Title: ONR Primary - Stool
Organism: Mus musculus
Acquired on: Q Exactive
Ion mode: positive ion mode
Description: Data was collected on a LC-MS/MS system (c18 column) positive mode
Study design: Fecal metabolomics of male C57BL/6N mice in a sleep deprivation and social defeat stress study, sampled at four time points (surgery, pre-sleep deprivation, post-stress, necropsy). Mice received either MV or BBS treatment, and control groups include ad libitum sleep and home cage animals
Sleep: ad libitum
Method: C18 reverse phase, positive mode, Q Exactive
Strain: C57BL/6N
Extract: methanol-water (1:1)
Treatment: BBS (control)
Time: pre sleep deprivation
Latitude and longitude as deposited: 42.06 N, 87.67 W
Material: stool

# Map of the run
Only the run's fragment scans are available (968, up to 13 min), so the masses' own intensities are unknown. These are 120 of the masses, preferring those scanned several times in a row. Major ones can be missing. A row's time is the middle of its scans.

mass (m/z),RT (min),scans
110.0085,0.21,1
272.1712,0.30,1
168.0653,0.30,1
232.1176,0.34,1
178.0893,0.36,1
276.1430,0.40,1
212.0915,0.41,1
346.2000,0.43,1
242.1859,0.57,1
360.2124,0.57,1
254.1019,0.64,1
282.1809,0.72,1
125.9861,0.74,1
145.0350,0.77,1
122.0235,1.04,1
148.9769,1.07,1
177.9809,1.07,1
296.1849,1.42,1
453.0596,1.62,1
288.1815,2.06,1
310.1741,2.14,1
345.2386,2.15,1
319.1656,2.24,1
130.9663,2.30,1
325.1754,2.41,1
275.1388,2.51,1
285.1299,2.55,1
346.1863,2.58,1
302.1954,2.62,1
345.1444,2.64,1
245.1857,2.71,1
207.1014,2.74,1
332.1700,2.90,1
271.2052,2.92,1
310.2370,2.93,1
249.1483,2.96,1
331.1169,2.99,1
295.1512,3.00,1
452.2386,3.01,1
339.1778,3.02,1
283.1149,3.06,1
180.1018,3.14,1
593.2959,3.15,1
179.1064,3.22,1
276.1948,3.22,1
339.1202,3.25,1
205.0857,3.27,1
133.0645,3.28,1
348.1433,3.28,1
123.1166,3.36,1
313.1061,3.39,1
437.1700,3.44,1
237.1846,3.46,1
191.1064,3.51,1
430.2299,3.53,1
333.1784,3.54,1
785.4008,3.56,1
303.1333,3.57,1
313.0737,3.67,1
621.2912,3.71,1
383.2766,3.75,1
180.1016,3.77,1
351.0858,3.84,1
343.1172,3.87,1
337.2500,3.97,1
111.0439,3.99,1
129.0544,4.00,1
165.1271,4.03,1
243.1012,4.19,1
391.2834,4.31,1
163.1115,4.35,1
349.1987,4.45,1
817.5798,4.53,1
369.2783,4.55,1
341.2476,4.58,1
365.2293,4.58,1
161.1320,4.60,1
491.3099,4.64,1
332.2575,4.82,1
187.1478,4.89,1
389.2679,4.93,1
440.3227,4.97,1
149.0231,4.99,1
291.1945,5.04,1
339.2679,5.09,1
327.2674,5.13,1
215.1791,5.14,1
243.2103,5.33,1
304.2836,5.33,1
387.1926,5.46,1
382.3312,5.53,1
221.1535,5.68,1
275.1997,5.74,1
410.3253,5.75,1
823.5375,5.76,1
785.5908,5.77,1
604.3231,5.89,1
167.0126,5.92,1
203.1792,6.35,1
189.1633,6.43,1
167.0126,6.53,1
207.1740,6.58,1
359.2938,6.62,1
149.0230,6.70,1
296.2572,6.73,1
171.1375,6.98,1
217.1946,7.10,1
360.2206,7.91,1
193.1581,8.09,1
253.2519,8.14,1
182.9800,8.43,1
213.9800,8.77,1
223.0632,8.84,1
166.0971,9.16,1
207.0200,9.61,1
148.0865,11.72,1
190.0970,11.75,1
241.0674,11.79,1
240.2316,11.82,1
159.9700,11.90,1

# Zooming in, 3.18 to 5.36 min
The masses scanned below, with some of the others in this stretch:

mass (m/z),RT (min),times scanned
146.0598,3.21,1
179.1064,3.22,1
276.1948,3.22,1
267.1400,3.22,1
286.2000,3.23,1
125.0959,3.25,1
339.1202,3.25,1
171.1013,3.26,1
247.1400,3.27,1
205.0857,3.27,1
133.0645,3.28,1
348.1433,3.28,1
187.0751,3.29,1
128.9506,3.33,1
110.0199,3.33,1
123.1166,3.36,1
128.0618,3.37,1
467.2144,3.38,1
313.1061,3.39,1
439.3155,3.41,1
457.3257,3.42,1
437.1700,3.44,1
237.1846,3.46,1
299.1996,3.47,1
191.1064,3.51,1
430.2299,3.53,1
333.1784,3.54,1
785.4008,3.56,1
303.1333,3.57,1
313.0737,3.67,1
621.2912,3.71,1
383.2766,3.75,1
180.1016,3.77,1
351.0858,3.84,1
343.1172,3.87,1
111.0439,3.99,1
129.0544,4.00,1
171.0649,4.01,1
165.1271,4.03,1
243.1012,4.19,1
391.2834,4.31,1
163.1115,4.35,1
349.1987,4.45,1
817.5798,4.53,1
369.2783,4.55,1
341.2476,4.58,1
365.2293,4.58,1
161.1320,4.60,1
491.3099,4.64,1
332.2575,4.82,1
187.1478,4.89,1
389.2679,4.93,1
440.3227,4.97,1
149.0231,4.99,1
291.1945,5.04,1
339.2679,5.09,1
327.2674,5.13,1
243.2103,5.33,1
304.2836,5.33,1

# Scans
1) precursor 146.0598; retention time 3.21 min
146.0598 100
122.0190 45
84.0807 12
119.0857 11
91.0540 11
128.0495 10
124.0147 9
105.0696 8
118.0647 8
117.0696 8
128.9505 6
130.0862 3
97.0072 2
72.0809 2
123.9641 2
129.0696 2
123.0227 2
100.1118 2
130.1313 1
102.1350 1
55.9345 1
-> Ion formula C9H8NO+; adduct and structure open.

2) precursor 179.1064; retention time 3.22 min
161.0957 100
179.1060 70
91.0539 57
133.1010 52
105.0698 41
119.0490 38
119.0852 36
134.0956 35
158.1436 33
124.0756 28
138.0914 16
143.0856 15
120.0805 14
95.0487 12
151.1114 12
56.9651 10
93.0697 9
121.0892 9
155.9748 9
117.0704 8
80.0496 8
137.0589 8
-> Precursor loses H2O to 161.0957, 2 H2O to 143.0856, CH2O2 to 133.1010, C2H4O2 to 119.0852. Candidate ion formulas, none certain: C11H15O2+, score 0.91. If C11H15O2+: fragments: 161.0957 C11H13O+, 151.1114 C10H15O+, 143.0856 C11H11+, 137.0589 C8H9O2+, 133.1010 C10H13+, 119.0852 C9H11+, 119.0490 C8H7O+, 117.0704 C9H9+, 105.0698 C8H9+, 95.0487 C6H7O+, 93.0697 C7H9+, 91.0539 C7H7+. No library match.

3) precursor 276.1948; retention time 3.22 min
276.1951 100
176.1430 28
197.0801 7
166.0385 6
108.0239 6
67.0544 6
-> C17H26NO2+; most likely C17H25NO2 as [M+H]+. No structure assigned. Confidence 0.90.
Fragment ions:
  m/z 276.1951 C17H26NO2+ precursor
  m/z 176.1430 C12H18N+
  m/z 67.0544 C5H7+

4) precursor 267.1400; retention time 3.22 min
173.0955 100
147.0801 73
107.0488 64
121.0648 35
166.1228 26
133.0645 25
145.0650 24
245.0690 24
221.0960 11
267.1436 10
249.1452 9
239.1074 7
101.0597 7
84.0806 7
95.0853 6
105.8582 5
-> By mass alone: 121.0648 C8H9O+, 107.0488 C7H7O+, 101.0597 C5H9O2+, 95.0853 C7H11+. Candidate ion formulas, none certain: C15H23O2S+, score 0.38. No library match.

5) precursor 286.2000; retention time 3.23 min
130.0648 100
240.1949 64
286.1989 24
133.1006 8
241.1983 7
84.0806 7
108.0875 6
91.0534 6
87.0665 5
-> Ion formula C15H28NO4+; adduct and structure open. A better scan would help confirm this. Confidence 0.91.
Fragment ions:
  m/z 286.1989 C15H28NO4+ precursor
  m/z 240.1949 C14H26NO2+ (CH2O2 lost)
  m/z 133.1006 C10H13+
  m/z 130.0648 C9H8N+
  m/z 91.0534 C7H7+
  m/z 84.0806 C5H10N+

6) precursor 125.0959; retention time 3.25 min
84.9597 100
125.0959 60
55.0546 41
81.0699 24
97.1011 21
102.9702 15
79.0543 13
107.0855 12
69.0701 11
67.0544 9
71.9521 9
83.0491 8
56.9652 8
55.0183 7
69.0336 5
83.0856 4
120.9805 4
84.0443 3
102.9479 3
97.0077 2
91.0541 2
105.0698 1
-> C8H13O+; most likely C8H12O as [M+H]+. No structure assigned. Confidence 0.75.
Possible structures for C8H12O [M+H]+ (probability):
  3,5-Dimethyl-2-cyclohexen-1-one, CC1=CC(=O)CC(C)C1 4%
  3,4-dimethylcyclohex-2-en-1-one, CC1=CC(=O)CCC1C 4%
  2,5-dimethylcyclohex-2-en-1-one, CC1=CCC(C)CC1=O 4%
  other 88%
Fragment ions:
  m/z 125.0959 C8H13O+ precursor
  m/z 107.0855 C8H11+ (H2O lost)
  m/z 97.1011 C7H13+ (CO lost)
  m/z 83.0856 C6H11+ (C2H2O lost)
  m/z 83.0491 C5H7O+ (C3H6 lost)
  m/z 81.0699 C6H9+ (C2H4O lost)
  m/z 79.0543 C6H7+ (C2H6O lost)
  m/z 69.0701 C5H9+ (C3H4O lost)
  m/z 69.0336 C4H5O+ (C4H8 lost)
  m/z 67.0544 C5H7+ (C3H6O lost)
  m/z 55.0546 C4H7+ (C4H6O lost)
  m/z 55.0183 C3H3O+ (C5H10 lost)

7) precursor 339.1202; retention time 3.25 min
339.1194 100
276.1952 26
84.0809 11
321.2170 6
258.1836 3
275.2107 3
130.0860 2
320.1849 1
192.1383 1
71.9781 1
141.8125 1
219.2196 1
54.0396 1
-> By mass alone: 130.0860 C6H12NO2+, 84.0809 C5H10N+. Often a marker: 84.0809 (lysine or pipecolate immonium); isomers are possible. No formula scored well. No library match.

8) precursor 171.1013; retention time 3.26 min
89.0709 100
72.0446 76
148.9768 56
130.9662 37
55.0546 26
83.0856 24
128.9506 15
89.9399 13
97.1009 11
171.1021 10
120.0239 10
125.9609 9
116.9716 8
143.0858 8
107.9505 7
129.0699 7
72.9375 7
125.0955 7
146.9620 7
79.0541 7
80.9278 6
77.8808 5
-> Ion formula C9H15O3+; adduct and structure open. Much of the strong signal is not assigned to this ion.

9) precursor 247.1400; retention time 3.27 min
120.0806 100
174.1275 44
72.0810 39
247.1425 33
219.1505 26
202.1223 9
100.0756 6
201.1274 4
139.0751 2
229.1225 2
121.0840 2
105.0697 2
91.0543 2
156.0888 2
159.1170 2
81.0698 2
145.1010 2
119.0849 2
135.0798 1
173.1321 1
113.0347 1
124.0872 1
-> By mass alone: 174.1275 C12H16N+, 120.0806 C8H10N+, 100.0756 C5H10NO+, 72.0810 C4H10N+. Often a marker: 120.0806 (phenylalanine immonium); isomers are possible. No formula scored well. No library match.

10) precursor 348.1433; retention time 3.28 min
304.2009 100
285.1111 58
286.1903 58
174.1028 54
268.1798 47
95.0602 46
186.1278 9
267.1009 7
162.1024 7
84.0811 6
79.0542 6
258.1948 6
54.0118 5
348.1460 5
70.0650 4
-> Ion formula C18H22NO6+; adduct and structure open. A better scan would help confirm this. Much of the strong signal is not assigned to this ion.

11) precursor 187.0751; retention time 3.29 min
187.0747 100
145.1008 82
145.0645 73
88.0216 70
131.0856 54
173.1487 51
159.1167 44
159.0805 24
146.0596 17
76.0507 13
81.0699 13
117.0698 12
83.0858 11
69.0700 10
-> Tentative composition C12H11O2+.

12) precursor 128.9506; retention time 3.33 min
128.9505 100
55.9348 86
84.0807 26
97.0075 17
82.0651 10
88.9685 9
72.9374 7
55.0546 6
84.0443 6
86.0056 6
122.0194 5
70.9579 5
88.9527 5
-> Likely inorganic or metal-containing ion. Confidence 0.80.

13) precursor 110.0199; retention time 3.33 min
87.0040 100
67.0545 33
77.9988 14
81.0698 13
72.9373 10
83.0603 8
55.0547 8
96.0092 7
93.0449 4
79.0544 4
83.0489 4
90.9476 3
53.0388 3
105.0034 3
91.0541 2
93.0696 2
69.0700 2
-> Likely inorganic or metal-containing ion. A better scan would help confirm this. Confidence 0.90.

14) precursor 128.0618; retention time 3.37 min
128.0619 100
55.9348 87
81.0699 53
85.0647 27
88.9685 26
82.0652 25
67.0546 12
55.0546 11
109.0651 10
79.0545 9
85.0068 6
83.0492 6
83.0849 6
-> By mass alone: 79.0545 C6H7+, 67.0546 C5H7+. No formula scored well. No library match.

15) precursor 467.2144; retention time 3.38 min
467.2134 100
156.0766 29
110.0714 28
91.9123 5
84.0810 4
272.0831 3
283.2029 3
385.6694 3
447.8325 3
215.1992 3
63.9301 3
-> Ion formula C24H32N2NaO6+; adduct and structure open. This ion alone may not settle the call.

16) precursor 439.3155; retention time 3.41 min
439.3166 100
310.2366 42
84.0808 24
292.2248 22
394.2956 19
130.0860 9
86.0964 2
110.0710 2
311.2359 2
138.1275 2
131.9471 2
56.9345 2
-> Tentative composition C24H43N2O5+. A better scan would help confirm this. Confidence 0.70.
Fragment ions:
  m/z 439.3166 C24H43N2O5+ precursor
  m/z 394.2956 C23H40NO4+ (CH3NO lost)
  m/z 311.2359 C22H31O+
  m/z 310.2366 C18H32NO3+
  m/z 138.1275 C9H16N+
  m/z 130.0860 C6H12NO2+
  m/z 86.0964 C5H12N+
  m/z 84.0808 C5H10N+

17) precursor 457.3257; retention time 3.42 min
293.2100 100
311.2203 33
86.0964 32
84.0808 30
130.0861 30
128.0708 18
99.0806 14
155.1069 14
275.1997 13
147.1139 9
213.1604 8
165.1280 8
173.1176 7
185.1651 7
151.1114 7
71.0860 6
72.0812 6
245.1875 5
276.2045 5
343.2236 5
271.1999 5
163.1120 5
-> Tentative composition C24H45N2O6+. A better scan would help confirm this. Confidence 0.81.
Fragment ions:
  m/z 343.2236 C17H31N2O5+
  m/z 311.2203 C18H31O4+
  m/z 293.2100 C18H29O3+
  m/z 213.1604 C11H21N2O2+
  m/z 185.1651 C10H21N2O+
  m/z 173.1176 C9H17O3+
  m/z 165.1280 C11H17O+
  m/z 163.1120 C11H15O+
  m/z 155.1069 C9H15O2+
  m/z 151.1114 C10H15O+
  m/z 130.0861 C6H12NO2+
  m/z 128.0708 C6H10NO2+
  m/z 99.0806 C6H11O+
  m/z 86.0964 C5H12N+
  m/z 84.0808 C5H10N+
  m/z 72.0812 C4H10N+
  m/z 71.0860 C5H11+

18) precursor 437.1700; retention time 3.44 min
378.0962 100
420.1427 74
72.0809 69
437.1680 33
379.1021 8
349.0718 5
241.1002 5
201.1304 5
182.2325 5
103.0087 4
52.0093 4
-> Tentative composition C24H25N2O6+. Confidence 0.82.
Fragment ions:
  m/z 437.1680 C24H25N2O6+ precursor
  m/z 420.1427 C24H22NO6+ (NH3 lost)
  m/z 378.0962 C21H16NO6+ (C3H9N lost)
  m/z 241.1002 C19H13+
  m/z 72.0809 C4H10N+

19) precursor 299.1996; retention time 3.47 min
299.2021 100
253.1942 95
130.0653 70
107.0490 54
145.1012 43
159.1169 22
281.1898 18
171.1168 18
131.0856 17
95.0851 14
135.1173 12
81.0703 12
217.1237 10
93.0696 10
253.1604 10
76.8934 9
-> Precursor loses H2O to 281.1898, CH2O2 to 253.1942. By mass alone: 171.1168 C13H15+, 159.1169 C12H15+, 145.1012 C11H13+, 135.1173 C10H15+, 131.0856 C10H11+, 107.0490 C7H7O+, 95.0851 C7H11+, 93.0696 C7H9+, 81.0703 C6H9+. No formula scored well. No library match.

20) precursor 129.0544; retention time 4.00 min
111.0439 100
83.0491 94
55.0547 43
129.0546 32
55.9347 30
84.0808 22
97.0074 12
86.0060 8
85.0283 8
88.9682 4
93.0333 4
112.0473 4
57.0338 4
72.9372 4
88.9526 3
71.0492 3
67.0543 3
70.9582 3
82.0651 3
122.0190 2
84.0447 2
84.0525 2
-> Precursor loses H2O to 111.0439, CH2O2 to 83.0491, C2H2O3 to 55.0547. By mass alone: 111.0439 C6H7O2+, 85.0283 C4H5O2+, 83.0491 C5H7O+, 55.0547 C4H7+. No formula scored well. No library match.

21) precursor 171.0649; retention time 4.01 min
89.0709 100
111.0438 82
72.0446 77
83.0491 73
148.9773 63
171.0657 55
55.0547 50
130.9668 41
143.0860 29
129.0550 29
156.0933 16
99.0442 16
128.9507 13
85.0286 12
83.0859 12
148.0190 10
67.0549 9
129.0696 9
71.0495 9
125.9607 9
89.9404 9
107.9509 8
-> C8H11O4+; most likely C8H10O4 as [M+H]+. No structure assigned.

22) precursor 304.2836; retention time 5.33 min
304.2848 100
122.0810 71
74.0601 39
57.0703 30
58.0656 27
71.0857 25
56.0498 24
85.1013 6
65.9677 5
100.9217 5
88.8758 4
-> Tentatively N,N-bis(2-hydroxyethyl)tridecan-1-amine oxide, CCCCCCCCCCCCC[N+]([O-])(CCO)CCO or a related isomer (C17H37NO3, [M+H]+). Confidence 0.50.
Fragment ions:
  m/z 304.2848 C17H38NO3+ precursor
  m/z 122.0810 C4H12NO3+
  m/z 85.1013 C6H13+
  m/z 74.0601 C3H8NO+
  m/z 71.0857 C5H11+
  m/z 58.0656 C3H8N+
  m/z 57.0703 C4H9+
  m/z 56.0498 C3H6N+

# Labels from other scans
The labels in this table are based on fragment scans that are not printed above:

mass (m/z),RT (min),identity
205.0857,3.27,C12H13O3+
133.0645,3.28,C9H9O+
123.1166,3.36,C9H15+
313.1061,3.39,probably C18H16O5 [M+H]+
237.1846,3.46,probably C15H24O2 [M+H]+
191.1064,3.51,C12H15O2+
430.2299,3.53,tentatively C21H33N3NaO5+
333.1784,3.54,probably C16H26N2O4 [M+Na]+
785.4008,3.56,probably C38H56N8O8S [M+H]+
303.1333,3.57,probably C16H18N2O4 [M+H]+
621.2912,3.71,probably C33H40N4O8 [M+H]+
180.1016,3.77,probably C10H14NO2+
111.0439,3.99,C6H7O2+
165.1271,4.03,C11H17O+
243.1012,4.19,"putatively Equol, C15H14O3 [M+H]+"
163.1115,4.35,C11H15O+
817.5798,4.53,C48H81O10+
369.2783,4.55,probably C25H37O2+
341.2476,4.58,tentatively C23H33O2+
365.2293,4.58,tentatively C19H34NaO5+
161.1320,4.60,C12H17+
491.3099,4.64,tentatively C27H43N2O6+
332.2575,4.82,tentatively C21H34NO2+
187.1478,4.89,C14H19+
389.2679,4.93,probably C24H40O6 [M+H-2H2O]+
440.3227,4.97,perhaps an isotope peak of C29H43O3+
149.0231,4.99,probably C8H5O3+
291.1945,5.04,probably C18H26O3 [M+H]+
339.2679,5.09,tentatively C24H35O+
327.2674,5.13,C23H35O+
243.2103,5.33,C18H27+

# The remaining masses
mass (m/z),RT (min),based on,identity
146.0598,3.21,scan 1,probably C9H8NO+
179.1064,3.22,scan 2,unlabelled
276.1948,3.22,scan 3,probably C17H25NO2 [M+H]+
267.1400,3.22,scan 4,unlabelled
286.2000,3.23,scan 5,probably C15H28NO4+
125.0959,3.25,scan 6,probably C8H12O [M+H]+
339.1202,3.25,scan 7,unlabelled
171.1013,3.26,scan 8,probably C9H15O3+ (the spectrum may be mixed)
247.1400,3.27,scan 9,unlabelled
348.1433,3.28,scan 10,probably C18H22NO6+ (the spectrum may be mixed)
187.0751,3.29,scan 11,tentatively C12H11O2+
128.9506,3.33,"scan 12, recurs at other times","probably an inorganic or metal-containing ion (perhaps background, or a peak's tail)"
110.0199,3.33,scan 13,probably an inorganic or metal-containing ion
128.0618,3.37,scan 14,unlabelled
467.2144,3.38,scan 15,probably C24H32N2NaO6+
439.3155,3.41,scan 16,tentatively C24H43N2O5+
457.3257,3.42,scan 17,tentatively C24H45N2O6+
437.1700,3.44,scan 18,tentatively C24H25N2O6+
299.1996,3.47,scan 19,unlabelled
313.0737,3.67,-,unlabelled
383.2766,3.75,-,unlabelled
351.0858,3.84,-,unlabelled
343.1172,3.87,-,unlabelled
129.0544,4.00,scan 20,unlabelled
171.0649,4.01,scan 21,probably C8H10O4 [M+H]+
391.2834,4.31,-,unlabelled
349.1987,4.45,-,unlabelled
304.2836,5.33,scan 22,"tentatively N,N-bis(2-hydroxyethyl)tridecan-1-amine oxide or an isomer, C17H37NO3 [M+H]+, usually a lab contaminant"